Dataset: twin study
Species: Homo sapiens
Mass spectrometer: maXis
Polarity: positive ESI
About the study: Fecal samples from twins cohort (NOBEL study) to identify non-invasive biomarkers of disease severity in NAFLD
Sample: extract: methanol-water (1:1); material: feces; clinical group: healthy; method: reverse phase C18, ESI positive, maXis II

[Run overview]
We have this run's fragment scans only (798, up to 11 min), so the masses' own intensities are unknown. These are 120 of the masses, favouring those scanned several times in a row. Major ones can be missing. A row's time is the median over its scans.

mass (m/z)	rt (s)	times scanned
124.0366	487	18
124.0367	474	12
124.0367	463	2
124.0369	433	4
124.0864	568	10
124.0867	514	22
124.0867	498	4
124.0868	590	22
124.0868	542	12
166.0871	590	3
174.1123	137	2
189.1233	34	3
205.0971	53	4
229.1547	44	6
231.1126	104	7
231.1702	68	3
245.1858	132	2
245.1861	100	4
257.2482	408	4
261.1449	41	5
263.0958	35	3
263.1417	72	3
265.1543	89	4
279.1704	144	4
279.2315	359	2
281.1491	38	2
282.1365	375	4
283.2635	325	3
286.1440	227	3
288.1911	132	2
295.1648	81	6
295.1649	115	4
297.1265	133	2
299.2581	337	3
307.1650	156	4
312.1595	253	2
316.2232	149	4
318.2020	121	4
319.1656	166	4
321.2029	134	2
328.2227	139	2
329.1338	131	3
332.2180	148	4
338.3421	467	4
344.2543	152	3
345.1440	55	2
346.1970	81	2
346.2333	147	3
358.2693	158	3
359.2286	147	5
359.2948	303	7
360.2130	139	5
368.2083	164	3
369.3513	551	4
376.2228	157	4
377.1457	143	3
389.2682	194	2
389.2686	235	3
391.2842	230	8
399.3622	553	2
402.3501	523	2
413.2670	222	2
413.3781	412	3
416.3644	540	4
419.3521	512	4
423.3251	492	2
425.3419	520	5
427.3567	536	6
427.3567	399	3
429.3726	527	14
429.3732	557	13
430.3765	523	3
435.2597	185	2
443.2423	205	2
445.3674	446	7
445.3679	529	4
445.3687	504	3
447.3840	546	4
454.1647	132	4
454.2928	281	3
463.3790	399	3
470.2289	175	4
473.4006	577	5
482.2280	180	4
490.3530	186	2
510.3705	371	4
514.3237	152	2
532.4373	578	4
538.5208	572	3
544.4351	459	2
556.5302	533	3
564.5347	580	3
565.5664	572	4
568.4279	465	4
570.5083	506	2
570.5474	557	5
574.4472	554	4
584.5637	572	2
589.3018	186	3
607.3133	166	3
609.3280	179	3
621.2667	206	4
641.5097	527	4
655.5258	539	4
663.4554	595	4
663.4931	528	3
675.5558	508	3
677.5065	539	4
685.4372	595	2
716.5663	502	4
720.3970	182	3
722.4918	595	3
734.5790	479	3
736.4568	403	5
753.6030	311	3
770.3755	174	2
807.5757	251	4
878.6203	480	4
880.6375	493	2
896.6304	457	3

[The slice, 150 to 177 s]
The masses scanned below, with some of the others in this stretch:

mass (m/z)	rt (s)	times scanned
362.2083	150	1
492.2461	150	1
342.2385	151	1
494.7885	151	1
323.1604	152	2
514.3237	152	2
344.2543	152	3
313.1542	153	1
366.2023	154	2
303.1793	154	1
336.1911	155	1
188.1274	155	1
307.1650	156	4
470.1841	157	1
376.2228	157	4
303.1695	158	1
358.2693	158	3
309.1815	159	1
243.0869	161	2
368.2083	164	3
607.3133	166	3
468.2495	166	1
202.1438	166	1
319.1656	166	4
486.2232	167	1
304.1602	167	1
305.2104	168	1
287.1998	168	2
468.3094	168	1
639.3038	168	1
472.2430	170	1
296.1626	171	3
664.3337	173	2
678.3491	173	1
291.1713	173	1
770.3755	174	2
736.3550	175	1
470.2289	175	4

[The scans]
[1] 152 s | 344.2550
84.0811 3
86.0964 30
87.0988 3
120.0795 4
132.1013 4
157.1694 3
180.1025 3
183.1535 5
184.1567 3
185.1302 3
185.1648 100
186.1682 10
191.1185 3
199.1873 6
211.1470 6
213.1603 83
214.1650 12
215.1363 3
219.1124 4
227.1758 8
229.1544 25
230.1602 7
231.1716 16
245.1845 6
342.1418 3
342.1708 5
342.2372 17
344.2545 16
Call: Assigned product ions: 213.1603 C11H21N2O2+, 185.1648 C10H21N2O+. [M+H]+ of C17H33N3O4; a weak lead is Ile-Val-Leu, CCC(C)C(N)C(=O)NC(C(=O)NC(CC(C)C)C(=O)O)C(C)C or something close to it.

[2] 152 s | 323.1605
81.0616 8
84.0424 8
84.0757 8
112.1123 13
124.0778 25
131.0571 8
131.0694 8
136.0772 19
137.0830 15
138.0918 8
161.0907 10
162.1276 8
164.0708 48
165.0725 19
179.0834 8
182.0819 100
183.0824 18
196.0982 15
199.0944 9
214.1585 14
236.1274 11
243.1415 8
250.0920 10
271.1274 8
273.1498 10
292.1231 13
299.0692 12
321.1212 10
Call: Ion formula probably C16H23N2O5+.

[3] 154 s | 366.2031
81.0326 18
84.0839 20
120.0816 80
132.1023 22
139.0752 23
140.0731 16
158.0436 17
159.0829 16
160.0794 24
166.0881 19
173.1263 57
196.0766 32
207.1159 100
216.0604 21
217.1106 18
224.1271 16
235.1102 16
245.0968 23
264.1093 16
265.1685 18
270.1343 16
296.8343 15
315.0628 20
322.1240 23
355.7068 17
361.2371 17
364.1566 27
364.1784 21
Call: Ion formula probably C18H28N3O5+. This scan alone may not settle the call.

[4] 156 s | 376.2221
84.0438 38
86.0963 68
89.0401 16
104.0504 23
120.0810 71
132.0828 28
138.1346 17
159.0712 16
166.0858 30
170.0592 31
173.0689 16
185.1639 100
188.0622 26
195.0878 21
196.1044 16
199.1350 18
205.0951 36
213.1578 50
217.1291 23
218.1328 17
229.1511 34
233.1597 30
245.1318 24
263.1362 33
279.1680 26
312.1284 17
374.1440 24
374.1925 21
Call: Ion formula probably C20H30N3O4+. This scan alone may not settle the call.

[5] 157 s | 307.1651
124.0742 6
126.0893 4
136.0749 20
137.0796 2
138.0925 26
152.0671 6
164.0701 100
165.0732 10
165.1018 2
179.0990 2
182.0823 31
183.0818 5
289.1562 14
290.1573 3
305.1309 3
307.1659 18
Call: Likely formula C16H22N2O4 ([M+H]+, ion C16H23N2O4+). This scan alone may not settle the call.

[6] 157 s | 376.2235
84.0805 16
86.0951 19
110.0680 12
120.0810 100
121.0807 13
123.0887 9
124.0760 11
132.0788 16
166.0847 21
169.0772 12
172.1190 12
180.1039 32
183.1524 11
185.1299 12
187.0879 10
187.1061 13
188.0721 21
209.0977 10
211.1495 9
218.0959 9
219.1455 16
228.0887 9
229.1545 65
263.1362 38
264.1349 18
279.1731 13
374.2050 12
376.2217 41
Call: Ion formula probably C20H30N3O4+.

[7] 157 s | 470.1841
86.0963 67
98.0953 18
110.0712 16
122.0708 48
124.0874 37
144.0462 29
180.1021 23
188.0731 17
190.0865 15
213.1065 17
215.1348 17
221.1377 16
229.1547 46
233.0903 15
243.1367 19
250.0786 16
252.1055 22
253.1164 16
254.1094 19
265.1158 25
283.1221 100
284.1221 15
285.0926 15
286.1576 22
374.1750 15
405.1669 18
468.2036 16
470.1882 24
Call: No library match. No formula scored well. Low-mass fragments fit 124.0874 C6H10N3+, 122.0708 C6H8N3+, 110.0712 C5H8N3+, 86.0963 C5H12N+. Often a marker: 110.0712 (histidine immonium), 86.0963 (leucine or isoleucine immonium); isomers are possible.

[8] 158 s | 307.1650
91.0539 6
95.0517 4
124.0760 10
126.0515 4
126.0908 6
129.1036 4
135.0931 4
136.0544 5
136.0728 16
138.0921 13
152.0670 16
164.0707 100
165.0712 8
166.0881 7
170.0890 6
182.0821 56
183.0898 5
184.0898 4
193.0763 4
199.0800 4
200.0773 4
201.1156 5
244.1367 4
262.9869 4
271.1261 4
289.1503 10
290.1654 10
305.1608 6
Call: Likely formula C16H22N2O4 ([M+H]+, ion C16H23N2O4+). This scan alone may not settle the call.

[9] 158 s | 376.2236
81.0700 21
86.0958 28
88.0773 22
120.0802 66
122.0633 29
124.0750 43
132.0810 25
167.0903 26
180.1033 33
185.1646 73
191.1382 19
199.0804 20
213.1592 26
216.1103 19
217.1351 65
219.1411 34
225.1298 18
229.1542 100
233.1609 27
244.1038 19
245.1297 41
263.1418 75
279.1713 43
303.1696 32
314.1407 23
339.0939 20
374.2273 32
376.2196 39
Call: Ion formula probably C20H30N3O4+. This scan alone may not settle the call.
Possible structures for C20H29N3O4 [M+H]+ (probability): Phe-Pro-Ile, CCC(C)C(NC(=O)C1CCCN1C(=O)C(N)Cc1ccccc1)C(=O)O 0.14; CC(C)C(NC(=O)C1CCN(C(=O)C(N)Cc2ccccc2)CC1)C(=O)O 0.09; something else 0.77

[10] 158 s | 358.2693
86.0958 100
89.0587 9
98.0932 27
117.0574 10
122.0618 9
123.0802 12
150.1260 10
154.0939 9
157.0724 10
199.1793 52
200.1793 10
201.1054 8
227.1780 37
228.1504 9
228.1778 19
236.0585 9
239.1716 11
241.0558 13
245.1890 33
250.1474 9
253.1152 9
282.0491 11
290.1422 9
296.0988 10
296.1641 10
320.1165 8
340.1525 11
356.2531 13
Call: Ion formula probably C18H36N3O4+.

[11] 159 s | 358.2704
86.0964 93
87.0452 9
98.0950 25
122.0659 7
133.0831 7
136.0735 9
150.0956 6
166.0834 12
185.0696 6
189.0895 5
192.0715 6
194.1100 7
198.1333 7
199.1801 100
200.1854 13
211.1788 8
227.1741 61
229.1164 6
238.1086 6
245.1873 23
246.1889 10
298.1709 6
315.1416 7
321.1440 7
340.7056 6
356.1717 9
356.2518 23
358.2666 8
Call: Ion formula probably C18H36N3O4+.
Possible structures for C18H35N3O4 [M+H]+ (probability): Leu-leu-leu, CC(C)CC(N)C(=O)NC(CC(C)C)C(=O)NC(CC(C)C)C(=O)O 0.20; Ile-Ile-Ile, CCC(C)C(N)C(=O)NC(C(=O)NC(C(=O)O)C(C)CC)C(C)CC 0.06; Leu-Ile-Ile, CCC(C)C(NC(=O)C(NC(=O)C(N)CC(C)C)C(C)CC)C(=O)O 0.04; Leu-Leu-Ile, CCC(C)C(NC(=O)C(CC(C)C)NC(=O)C(N)CC(C)C)C(=O)O 0.04; Leucyl-leucyl-norleucine, CCCCC(NC(=O)C(CC(C)C)NC(=O)C(N)CC(C)C)C(=O)O 0.04; something else 0.62

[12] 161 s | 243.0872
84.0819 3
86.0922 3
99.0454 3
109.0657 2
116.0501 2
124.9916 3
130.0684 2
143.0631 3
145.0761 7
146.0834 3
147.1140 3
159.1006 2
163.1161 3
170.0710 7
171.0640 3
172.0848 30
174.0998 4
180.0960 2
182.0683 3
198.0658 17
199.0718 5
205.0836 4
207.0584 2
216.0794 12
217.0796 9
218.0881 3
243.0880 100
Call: Composition C12H11N4O2+; not identified further. This scan alone may not settle the call.

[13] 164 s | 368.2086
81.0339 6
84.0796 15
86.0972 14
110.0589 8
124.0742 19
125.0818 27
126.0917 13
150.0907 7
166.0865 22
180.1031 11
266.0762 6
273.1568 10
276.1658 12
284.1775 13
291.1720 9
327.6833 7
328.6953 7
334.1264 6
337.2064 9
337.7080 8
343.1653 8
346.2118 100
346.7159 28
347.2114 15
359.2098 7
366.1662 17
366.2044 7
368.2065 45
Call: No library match. No formula scored well. Low-mass fragments fit 166.0865 C9H12NO2+, 126.0917 C7H12NO+, 125.0818 C5H9N4+, 81.0339 C5H5O+.

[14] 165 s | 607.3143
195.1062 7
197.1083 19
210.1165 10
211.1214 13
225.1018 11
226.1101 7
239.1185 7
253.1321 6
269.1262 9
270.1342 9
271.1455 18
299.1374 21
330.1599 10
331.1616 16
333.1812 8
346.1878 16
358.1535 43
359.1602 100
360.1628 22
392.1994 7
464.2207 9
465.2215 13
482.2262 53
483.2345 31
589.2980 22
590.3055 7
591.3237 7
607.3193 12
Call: Peaks explained: 359.1602 C19H23N2O5+, 331.1616 C13H23N4O6+, 330.1599 C21H20N3O+, 270.1342 C13H20NO5+, 225.1018 C14H13N2O+, 197.1083 C13H13N2+. Ion formula probably C33H43N4O7+.

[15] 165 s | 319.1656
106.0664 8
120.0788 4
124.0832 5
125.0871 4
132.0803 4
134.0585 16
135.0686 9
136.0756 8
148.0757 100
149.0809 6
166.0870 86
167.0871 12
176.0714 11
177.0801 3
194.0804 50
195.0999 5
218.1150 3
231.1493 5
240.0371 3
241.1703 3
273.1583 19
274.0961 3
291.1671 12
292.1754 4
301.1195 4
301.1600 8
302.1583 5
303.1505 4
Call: Likely formula C17H22N2O4 ([M+H]+, ion C17H23N2O4+).

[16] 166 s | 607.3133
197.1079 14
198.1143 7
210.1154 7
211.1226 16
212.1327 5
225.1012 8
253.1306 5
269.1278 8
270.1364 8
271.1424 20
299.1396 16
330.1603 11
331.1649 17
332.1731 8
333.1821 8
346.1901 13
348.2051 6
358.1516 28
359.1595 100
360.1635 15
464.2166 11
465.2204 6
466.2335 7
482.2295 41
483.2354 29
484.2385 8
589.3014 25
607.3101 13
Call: Fragments: 589.3014 C33H41N4O6+, 482.2295 C26H32N3O6+, 359.1595 C19H23N2O5+, 331.1649 C18H23N2O4+. Ion formula probably C33H43N4O7+.

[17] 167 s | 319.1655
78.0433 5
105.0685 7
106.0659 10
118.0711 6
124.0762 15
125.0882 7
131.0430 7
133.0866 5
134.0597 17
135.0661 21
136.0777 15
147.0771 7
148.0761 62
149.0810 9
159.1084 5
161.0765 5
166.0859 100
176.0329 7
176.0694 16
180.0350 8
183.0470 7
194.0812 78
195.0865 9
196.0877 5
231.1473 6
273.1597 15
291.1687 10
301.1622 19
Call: Likely formula C17H22N2O4 ([M+H]+, ion C17H23N2O4+).

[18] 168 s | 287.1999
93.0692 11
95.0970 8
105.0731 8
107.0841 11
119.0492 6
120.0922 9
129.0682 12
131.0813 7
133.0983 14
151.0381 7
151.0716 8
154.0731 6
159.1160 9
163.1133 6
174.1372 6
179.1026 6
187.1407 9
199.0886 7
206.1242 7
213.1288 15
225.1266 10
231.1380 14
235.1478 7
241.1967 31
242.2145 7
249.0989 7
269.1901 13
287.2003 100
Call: Ion formula probably C19H27O2+.

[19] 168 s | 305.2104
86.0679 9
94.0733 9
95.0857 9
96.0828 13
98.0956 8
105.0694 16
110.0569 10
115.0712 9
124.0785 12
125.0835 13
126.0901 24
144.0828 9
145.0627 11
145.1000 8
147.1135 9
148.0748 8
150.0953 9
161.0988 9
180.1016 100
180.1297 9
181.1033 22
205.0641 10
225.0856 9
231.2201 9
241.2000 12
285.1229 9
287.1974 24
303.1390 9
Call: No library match. No formula scored well. Low-mass fragments fit 105.0694 C8H9+, 95.0857 C7H11+.

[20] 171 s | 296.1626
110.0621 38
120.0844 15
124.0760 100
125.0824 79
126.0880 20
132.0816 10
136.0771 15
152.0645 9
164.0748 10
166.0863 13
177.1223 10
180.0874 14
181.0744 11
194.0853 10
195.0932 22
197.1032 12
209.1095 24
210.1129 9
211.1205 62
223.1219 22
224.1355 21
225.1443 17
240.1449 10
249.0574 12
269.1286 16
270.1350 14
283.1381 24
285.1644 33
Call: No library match. No formula scored well. Low-mass fragments fit 125.0824 C5H9N4+, 124.0760 C7H10NO+.

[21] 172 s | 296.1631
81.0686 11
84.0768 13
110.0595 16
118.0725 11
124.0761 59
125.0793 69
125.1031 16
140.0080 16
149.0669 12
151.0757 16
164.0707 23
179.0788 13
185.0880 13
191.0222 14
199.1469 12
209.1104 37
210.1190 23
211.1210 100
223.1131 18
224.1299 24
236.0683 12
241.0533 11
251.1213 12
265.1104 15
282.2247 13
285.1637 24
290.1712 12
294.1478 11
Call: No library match. No formula scored well. Low-mass fragments fit 151.0757 C9H11O2+, 124.0761 C7H10NO+.

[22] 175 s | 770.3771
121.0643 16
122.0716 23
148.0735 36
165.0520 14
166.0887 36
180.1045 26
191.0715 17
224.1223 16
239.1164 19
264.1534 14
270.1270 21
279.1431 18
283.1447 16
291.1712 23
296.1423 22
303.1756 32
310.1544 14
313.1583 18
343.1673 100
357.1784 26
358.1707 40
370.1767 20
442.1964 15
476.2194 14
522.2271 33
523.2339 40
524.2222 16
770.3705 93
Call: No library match. No formula scored well. Low-mass fragments fit 122.0716 C6H8N3+, 121.0643 C8H9O+.

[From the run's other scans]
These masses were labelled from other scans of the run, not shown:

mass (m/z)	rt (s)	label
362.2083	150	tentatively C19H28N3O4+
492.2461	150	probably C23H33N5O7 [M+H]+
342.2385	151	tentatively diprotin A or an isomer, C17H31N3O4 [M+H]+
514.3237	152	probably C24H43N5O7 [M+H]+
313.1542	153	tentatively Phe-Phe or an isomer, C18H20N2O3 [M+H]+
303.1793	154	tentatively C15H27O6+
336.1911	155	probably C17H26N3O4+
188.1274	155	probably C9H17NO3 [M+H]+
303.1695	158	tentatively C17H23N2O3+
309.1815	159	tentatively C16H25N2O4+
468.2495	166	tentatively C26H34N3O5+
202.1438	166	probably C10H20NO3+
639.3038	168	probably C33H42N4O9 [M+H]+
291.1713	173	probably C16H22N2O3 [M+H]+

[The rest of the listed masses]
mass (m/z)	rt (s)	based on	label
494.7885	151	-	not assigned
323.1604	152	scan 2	tentatively C16H23N2O5+
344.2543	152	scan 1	tentatively Ile-Val-Leu or an isomer, C17H33N3O4 [M+H]+
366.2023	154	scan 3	tentatively C18H28N3O5+
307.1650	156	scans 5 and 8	probably C16H22N2O4 [M+H]+
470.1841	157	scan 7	not assigned
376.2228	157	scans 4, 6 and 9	tentatively C20H30N3O4+
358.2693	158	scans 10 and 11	tentatively C18H36N3O4+
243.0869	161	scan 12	probably C12H11N4O2+
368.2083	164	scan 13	not assigned
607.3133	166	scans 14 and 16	tentatively C33H43N4O7+
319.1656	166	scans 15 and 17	probably C17H22N2O4 [M+H]+
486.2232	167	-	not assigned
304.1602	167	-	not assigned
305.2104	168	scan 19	not assigned
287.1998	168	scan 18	tentatively C19H27O2+
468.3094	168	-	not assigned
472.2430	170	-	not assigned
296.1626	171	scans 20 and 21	not assigned
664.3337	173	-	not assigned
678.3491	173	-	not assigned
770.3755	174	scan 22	not assigned
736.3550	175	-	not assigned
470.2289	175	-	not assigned